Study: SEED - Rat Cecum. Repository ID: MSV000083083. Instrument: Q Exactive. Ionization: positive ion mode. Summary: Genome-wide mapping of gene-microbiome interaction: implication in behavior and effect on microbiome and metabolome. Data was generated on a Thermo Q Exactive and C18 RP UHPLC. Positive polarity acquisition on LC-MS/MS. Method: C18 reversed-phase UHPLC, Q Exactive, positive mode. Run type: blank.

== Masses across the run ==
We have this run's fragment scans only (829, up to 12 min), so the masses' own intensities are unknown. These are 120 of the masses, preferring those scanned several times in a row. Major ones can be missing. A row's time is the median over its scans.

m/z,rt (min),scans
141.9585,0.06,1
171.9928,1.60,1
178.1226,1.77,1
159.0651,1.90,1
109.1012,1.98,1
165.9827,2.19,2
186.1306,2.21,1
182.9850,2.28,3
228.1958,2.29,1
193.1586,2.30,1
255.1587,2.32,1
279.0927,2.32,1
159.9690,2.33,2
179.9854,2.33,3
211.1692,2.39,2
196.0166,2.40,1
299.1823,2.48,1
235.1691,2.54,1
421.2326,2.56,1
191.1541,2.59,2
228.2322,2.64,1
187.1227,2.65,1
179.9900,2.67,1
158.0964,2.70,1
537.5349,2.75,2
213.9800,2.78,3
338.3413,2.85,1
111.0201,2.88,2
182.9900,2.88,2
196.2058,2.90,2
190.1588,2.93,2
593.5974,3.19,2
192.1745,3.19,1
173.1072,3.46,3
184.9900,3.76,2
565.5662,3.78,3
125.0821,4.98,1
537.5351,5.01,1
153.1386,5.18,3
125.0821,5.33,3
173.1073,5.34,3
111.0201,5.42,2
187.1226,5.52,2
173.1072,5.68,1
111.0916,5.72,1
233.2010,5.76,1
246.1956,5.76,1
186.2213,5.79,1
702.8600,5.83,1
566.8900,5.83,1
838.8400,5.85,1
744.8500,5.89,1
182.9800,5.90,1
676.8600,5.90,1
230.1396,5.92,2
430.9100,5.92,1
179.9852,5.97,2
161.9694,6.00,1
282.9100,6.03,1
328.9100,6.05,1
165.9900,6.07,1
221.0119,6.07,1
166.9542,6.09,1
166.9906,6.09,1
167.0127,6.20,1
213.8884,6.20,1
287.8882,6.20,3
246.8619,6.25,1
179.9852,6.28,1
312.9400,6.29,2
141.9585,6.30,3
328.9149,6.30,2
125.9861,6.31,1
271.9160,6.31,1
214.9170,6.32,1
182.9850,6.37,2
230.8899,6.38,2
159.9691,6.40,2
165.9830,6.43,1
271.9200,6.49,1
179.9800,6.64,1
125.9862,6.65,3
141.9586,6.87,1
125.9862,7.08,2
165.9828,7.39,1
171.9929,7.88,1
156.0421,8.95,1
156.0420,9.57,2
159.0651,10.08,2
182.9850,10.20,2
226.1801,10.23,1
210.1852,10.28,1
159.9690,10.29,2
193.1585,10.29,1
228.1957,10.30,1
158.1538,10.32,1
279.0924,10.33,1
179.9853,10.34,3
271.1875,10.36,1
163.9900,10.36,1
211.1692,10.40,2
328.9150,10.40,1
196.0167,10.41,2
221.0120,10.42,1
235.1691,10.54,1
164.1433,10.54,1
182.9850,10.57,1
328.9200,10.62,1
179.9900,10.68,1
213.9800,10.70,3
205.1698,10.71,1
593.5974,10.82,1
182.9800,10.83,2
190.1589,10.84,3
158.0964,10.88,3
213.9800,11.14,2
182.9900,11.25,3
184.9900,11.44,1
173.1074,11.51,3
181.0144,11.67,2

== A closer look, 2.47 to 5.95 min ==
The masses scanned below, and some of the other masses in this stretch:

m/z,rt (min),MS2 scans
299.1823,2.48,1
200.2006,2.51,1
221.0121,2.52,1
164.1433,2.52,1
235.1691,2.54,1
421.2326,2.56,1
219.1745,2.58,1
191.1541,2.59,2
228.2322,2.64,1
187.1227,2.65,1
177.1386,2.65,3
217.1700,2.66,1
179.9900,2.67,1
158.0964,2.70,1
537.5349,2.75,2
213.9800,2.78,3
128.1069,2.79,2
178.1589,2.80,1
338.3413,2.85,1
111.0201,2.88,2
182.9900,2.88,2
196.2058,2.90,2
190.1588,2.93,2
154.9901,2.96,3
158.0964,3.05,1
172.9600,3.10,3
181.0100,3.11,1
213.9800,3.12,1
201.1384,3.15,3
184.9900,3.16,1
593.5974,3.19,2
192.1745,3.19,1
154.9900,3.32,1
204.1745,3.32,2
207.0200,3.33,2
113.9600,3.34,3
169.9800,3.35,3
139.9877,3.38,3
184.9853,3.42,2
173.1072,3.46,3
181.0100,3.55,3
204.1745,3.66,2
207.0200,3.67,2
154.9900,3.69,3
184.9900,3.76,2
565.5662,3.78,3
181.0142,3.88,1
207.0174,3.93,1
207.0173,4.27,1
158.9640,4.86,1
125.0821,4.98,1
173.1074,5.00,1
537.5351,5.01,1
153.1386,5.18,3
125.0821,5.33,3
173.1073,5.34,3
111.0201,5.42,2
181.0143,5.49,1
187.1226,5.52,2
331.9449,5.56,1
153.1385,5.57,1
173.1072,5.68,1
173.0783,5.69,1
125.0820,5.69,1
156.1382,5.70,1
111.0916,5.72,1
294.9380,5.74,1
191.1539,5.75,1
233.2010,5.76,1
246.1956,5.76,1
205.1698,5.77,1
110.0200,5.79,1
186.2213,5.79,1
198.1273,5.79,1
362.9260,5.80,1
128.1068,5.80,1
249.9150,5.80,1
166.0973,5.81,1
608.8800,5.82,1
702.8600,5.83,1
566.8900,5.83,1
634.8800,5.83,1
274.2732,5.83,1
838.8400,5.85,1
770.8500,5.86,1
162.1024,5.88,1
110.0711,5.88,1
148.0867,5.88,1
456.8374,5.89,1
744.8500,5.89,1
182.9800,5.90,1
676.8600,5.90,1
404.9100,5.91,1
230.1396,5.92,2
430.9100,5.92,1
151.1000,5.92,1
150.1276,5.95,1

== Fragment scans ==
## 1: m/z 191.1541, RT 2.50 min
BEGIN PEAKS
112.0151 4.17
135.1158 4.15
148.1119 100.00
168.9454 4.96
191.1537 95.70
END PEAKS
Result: C12H19N2+; most likely C12H18N2 as [M+H]+. No structure assigned. Estimated probability 0.95.
Assigned peaks: 135.1158 C10H15+; 148.1119 C10H14N+; 191.1537 C12H19N2+ (precursor)
Candidates for C12H18N2 [M+H]+, with the chance of each: 1-(2,3-dimethylphenyl)piperazine, Cc1cccc(N2CCNCC2)c1C 5%; 1-(2,4-dimethylphenyl)piperazine, Cc1ccc(N2CCNCC2)c(C)c1 5%; 1-(3,4-dimethylphenyl)piperazine, Cc1ccc(N2CCNCC2)cc1C 3%; something else 87%

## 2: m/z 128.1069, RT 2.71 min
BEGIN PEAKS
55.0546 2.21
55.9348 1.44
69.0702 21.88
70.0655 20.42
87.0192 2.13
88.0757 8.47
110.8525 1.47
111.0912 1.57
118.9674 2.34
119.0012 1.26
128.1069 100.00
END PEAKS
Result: Ion formula C7H14NO+; adduct and structure open. Estimated probability 0.99.
Assigned peaks: 55.0546 C4H7+; 69.0702 C5H9+; 70.0655 C4H8N+; 88.0757 C4H10NO+; 128.1069 C7H14NO+ (precursor)

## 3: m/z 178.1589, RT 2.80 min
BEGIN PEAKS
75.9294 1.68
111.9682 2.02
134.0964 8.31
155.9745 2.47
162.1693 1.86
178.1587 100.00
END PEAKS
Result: C12H20N+; most likely C12H19N as [M+H]+. No structure assigned. Estimated probability 0.92.
Assigned peaks: 134.0964 C9H12N+; 178.1587 C12H20N+ (precursor)

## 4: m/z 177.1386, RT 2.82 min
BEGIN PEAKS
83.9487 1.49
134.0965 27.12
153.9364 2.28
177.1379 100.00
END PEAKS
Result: C11H17N2+; most likely C11H16N2 as [M+H]+. No structure assigned. Estimated probability 0.92.
Assigned peaks: 134.0965 C9H12N+; 177.1379 C11H17N2+ (precursor)
Candidates for C11H16N2 [M+H]+, with the chance of each: 1-(3-Methylphenyl)piperazine, Cc1cccc(N2CCNCC2)c1 15%; Ortho-Methylphenylpiperazine, Cc1ccccc1N1CCNCC1 4%; something else 81%

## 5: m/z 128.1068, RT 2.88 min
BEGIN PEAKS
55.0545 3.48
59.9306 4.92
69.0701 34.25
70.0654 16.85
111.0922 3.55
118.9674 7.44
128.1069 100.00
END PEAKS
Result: Ion formula C7H14NO+; adduct and structure open. Estimated probability 0.99.
Assigned peaks: 55.0545 C4H7+; 69.0701 C5H9+; 70.0654 C4H8N+; 128.1069 C7H14NO+ (precursor)

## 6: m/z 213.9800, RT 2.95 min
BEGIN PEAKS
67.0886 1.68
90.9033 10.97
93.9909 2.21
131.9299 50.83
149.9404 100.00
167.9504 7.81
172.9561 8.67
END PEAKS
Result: Reads as inorganic or metal-containing ion. Estimated probability 0.80.

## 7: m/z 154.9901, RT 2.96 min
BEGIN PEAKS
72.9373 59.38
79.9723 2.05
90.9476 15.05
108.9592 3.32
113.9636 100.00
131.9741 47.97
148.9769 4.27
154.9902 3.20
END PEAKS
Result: Reads as inorganic or metal-containing ion. Estimated probability 0.80.

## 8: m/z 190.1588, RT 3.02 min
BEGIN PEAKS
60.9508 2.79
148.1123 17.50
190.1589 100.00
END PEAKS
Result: Ion formula C13H20N+; adduct and structure open. This scan alone may not settle the call. Estimated probability 0.98.
Assigned peaks: 148.1123 C10H14N+; 190.1589 C13H20N+ (precursor)
Candidates for C13H19N [M+H]+, with the chance of each: 3,3-dimethyl-6-propan-2-yl-1,2-dihydroindole, CC(C)c1ccc2c(c1)NCC2(C)C 4%; 2-methyl-8-propan-2-yl-1,2,3,4-tetrahydroquinoline, CC1CCc2cccc(C(C)C)c2N1 4%; 3,3-dimethyl-7-propan-2-yl-1,2-dihydroindole, CC(C)c1cccc2c1NCC2(C)C 3%; something else 89%

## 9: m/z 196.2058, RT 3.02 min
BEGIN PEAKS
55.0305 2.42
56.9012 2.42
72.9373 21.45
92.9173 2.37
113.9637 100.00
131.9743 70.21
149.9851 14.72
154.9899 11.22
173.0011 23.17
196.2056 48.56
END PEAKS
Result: Reads as inorganic or metal-containing ion. Estimated probability 0.80.

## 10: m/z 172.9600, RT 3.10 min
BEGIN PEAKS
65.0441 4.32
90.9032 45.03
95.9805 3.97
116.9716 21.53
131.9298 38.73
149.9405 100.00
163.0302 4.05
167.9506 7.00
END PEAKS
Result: Reads as inorganic or metal-containing ion. Estimated probability 0.80.

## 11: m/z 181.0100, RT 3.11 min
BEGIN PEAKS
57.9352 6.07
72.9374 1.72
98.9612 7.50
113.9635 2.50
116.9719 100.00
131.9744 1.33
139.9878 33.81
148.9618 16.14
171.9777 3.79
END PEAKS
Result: Reads as inorganic or metal-containing ion. Estimated probability 0.80.

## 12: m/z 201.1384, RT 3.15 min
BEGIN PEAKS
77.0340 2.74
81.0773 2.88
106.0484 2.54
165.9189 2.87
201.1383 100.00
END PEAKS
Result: Ion formula probably C13H17N2+.

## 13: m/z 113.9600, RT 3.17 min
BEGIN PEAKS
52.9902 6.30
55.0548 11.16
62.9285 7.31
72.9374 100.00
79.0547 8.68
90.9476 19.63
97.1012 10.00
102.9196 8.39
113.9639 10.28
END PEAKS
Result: Reads as inorganic or metal-containing ion. Estimated probability 0.80.

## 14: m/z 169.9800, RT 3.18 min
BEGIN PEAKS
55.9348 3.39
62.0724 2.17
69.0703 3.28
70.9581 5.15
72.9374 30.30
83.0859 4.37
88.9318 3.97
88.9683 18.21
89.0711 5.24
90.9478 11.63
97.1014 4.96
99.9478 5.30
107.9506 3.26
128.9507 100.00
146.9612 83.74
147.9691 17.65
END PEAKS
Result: Reads as inorganic or metal-containing ion. Estimated probability 0.80.

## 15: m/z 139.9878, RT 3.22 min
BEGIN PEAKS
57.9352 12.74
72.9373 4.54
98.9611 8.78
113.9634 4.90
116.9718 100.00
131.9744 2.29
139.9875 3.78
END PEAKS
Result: Reads as inorganic or metal-containing ion. Estimated probability 0.80.

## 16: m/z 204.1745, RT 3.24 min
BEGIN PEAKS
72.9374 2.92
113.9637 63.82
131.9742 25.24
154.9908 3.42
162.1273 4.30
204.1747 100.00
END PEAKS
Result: Ion formula probably C14H22N+. This scan alone may not settle the call.

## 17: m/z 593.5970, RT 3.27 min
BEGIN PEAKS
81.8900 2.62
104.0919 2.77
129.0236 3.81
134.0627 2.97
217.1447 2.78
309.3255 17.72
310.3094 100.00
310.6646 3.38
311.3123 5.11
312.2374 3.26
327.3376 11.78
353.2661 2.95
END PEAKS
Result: [M+H]+ of C38H76N2O2; a weak lead is CCCCCCCCCCCCCCCCCC(=O)NCCNC(=O)CCCCCCCCCCCCCCCCC or something close to it. Estimated probability 0.52. Likely class: Fatty Acyls.
Assigned peaks: 309.3255 C20H41N2+; 310.3094 C20H40NO+; 327.3376 C20H43N2O+
Candidates for C38H76N2O2 [M+H]+, with the chance of each: CCCCCCCCCCCCCCCCCC(=O)NCCNC(=O)CCCCCCCCCCCCCCCCC 49%; something else 51%

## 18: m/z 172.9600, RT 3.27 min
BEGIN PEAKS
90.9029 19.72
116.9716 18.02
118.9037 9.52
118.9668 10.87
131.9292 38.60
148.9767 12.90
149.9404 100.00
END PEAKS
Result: Reads as inorganic or metal-containing ion. Estimated probability 0.80.

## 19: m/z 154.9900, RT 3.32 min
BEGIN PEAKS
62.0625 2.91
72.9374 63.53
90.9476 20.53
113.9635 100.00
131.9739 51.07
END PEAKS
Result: Reads as inorganic or metal-containing ion. Estimated probability 0.80.

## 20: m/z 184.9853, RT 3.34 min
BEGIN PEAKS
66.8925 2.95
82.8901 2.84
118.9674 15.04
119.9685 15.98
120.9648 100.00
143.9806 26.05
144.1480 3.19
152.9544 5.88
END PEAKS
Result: Reads as inorganic or metal-containing ion. Estimated probability 0.80.

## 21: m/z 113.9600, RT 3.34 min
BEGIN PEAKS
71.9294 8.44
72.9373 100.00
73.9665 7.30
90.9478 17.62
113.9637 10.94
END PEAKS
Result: Reads as inorganic or metal-containing ion. Estimated probability 0.80.

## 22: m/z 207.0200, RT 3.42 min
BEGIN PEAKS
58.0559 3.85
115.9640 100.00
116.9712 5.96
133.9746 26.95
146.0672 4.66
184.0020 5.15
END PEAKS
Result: Reads as inorganic or metal-containing ion. Estimated probability 0.80.

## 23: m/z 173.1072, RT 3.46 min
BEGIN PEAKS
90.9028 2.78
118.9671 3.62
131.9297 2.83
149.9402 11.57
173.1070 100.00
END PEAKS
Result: Reads as inorganic or metal-containing ion. Estimated probability 0.80.

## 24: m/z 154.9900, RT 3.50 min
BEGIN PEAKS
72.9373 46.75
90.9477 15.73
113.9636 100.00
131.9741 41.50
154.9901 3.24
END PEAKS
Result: Reads as inorganic or metal-containing ion. Estimated probability 0.80.

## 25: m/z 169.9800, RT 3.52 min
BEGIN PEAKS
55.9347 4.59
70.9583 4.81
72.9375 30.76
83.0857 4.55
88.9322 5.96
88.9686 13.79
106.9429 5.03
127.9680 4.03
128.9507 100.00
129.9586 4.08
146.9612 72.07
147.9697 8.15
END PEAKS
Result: Reads as inorganic or metal-containing ion. Estimated probability 0.80.

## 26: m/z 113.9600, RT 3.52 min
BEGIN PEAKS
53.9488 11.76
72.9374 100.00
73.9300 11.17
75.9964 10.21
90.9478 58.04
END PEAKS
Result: Reads as inorganic or metal-containing ion. This scan alone may not settle the call. Estimated probability 0.78.

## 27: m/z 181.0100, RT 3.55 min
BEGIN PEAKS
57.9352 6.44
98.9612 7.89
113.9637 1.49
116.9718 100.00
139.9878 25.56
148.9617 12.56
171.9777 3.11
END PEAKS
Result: Reads as inorganic or metal-containing ion. Estimated probability 0.80.

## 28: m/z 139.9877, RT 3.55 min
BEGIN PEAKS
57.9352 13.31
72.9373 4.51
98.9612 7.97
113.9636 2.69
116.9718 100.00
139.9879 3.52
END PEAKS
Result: Reads as inorganic or metal-containing ion. Estimated probability 0.80.

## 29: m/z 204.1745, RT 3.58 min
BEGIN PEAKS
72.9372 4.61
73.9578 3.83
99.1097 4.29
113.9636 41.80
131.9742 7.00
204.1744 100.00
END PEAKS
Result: Ion formula probably C14H22N+.

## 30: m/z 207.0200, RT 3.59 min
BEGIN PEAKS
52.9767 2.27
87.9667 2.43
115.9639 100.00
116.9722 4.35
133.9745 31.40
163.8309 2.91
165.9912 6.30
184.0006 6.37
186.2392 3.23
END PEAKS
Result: Reads as inorganic or metal-containing ion. This scan alone may not settle the call. Estimated probability 0.78.

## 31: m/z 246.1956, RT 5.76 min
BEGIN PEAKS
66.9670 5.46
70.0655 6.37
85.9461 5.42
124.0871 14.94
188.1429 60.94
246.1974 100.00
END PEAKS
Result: Ion formula probably C15H24N3+. This ion alone may not settle the call. Estimated probability 0.60.
Assigned peaks: 70.0655 C4H8N+; 124.0871 C6H10N3+; 188.1429 C13H18N+; 246.1974 C15H24N3+ (precursor)

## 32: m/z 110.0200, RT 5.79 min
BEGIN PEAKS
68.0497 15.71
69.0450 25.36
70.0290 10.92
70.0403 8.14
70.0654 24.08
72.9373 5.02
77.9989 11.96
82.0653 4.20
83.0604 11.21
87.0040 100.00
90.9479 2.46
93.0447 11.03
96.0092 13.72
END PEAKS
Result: No confident match or formula.

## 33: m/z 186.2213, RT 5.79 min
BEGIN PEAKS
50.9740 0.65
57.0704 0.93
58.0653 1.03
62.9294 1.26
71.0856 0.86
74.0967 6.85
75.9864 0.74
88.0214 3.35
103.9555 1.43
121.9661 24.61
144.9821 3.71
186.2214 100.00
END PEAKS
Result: Ion formula probably C12H28N+.

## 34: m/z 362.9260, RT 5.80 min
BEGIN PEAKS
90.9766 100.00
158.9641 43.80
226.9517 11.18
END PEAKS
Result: Reads as salt cluster ion. Estimated probability 0.94.

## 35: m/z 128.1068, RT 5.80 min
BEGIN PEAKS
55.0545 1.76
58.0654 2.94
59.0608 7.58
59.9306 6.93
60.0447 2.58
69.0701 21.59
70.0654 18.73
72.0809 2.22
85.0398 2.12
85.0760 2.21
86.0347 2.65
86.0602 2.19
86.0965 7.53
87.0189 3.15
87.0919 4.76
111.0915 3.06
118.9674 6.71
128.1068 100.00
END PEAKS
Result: C7H14NO+; most likely C7H13NO as [M+H]+. No structure assigned. Estimated probability 0.71.
Assigned peaks: 55.0545 C4H7+; 58.0654 C3H8N+; 60.0447 C2H6NO+; 69.0701 C5H9+; 70.0654 C4H8N+; 72.0809 C4H10N+; 86.0602 C4H8NO+; 86.0965 C5H12N+; 128.1068 C7H14NO+ (precursor)

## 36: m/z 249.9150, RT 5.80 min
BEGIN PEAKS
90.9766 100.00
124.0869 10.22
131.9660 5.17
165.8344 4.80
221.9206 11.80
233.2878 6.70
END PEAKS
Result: Reads as inorganic or metal-containing ion. Estimated probability 0.80.

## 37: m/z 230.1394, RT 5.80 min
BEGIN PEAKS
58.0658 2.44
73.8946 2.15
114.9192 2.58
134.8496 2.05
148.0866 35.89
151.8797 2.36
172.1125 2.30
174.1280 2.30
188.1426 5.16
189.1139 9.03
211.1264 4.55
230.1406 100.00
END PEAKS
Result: C12H16N5+; most likely C12H15N5 as [M+H]+. No structure assigned. Estimated probability 0.92. Likely class: Diazines. This scan alone may not settle the call.
Assigned peaks: 58.0658 C3H8N+; 148.0866 C8H10N3+; 189.1139 C10H13N4+; 230.1406 C12H16N5+ (precursor)
Candidates for C12H15N5 [M+H]+, with the chance of each: Cc1cc(Nc2cc(C)nc(C)n2)nc(C)n1 17%; Cc1cc(Nc2nc(C)cc(C)n2)nc(C)n1 (in silico) 5%; Cc1cc(C)nc(Nc2nc(C)cc(C)n2)n1 4%; Cc1cc(C)nc(Cc2nc(C)nc(C)n2)n1 3%; something else 71%

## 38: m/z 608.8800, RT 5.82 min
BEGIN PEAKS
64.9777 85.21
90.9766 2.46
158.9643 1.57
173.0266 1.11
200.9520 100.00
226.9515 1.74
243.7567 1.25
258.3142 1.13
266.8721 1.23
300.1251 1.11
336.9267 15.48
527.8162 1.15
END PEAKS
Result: Reads as inorganic or metal-containing ion. Estimated probability 0.80.

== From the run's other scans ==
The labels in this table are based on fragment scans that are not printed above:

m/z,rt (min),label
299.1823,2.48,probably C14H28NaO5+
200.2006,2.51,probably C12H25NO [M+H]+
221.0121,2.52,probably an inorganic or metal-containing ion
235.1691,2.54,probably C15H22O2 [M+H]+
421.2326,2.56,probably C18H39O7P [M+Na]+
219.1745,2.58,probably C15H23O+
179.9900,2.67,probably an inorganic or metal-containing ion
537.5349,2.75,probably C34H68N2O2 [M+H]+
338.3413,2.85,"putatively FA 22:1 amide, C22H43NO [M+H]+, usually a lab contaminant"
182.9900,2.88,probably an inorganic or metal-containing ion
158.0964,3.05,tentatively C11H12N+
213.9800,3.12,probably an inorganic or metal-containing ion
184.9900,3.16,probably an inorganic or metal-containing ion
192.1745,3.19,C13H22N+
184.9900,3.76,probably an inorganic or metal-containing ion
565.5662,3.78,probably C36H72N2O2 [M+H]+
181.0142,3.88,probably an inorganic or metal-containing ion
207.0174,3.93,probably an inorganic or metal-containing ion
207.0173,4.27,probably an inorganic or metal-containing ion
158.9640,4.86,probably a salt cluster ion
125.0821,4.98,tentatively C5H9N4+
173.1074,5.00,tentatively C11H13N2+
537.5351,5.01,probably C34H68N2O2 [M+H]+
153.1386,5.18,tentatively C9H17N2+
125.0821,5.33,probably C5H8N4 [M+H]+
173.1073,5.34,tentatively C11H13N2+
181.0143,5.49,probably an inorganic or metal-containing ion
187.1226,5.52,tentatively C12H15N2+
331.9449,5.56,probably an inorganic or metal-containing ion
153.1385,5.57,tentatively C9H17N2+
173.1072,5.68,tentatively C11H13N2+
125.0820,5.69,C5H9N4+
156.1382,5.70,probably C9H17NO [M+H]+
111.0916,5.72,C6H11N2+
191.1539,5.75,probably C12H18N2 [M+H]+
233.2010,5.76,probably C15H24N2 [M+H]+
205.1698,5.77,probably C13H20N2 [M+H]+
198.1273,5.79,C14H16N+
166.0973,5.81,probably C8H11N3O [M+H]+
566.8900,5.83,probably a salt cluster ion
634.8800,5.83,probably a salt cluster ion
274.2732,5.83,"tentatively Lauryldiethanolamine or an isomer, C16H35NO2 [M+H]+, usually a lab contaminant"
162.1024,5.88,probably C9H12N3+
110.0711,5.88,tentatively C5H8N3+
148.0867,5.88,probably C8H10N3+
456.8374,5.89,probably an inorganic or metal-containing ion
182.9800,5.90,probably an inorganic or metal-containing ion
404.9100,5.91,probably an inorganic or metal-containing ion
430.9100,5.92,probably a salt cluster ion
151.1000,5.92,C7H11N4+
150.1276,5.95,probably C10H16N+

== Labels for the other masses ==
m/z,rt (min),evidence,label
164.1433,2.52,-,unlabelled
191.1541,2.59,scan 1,probably C12H18N2 [M+H]+
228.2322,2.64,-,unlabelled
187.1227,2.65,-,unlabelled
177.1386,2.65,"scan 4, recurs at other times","probably C11H16N2 [M+H]+ (perhaps background, or a peak's tail)"
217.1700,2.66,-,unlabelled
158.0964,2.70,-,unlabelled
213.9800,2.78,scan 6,probably an inorganic or metal-containing ion
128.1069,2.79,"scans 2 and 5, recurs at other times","C7H14NO+ (perhaps background, or a peak's tail)"
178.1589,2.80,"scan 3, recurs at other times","probably C12H19N [M+H]+ (perhaps background, or a peak's tail)"
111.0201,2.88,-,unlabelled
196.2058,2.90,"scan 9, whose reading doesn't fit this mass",unlabelled
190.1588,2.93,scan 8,probably C13H20N+
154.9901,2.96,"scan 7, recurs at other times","probably an inorganic or metal-containing ion (perhaps background, or a peak's tail)"
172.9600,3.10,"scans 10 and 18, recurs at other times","probably an inorganic or metal-containing ion (perhaps background, or a peak's tail)"
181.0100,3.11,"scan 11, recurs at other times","probably an inorganic or metal-containing ion (perhaps background, or a peak's tail)"
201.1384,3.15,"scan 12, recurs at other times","tentatively C13H17N2+ (perhaps background, or a peak's tail)"
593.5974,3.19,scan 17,"tentatively CCCCCCCCCCCCCCCCCC(=O)NCCNC(=O)CCCCCCCCCCCCCCCCC or an isomer, C38H76N2O2 [M+H]+, usually a lab contaminant"
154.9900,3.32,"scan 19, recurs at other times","probably an inorganic or metal-containing ion (perhaps background, or a peak's tail)"
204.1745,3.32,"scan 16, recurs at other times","tentatively C14H22N+ (perhaps background, or a peak's tail)"
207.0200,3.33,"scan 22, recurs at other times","probably an inorganic or metal-containing ion (perhaps background, or a peak's tail)"
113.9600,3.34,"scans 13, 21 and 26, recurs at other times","probably an inorganic or metal-containing ion (perhaps background, or a peak's tail)"
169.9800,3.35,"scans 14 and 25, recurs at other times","probably an inorganic or metal-containing ion (perhaps background, or a peak's tail)"
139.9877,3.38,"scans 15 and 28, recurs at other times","probably an inorganic or metal-containing ion (perhaps background, or a peak's tail)"
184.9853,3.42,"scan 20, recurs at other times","probably an inorganic or metal-containing ion (perhaps background, or a peak's tail)"
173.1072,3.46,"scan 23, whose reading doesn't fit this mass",unlabelled
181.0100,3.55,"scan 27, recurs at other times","probably an inorganic or metal-containing ion (perhaps background, or a peak's tail)"
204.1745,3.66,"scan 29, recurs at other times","tentatively C14H22N+ (perhaps background, or a peak's tail)"
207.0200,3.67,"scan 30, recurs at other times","probably an inorganic or metal-containing ion (perhaps background, or a peak's tail)"
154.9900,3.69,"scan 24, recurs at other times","probably an inorganic or metal-containing ion (perhaps background, or a peak's tail)"
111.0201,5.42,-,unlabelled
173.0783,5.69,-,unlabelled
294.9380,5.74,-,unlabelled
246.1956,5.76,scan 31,tentatively C15H24N3+
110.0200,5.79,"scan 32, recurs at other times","unlabelled (perhaps background, or a peak's tail)"
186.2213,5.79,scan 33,tentatively C12H28N+
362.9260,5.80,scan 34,probably a salt cluster ion
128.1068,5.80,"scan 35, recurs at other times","probably C7H13NO [M+H]+ (perhaps background, or a peak's tail)"
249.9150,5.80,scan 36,probably an inorganic or metal-containing ion
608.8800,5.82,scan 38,probably an inorganic or metal-containing ion
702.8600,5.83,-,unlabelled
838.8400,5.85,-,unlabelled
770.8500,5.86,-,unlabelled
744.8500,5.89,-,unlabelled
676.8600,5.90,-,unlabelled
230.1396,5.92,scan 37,probably C12H15N5 [M+H]+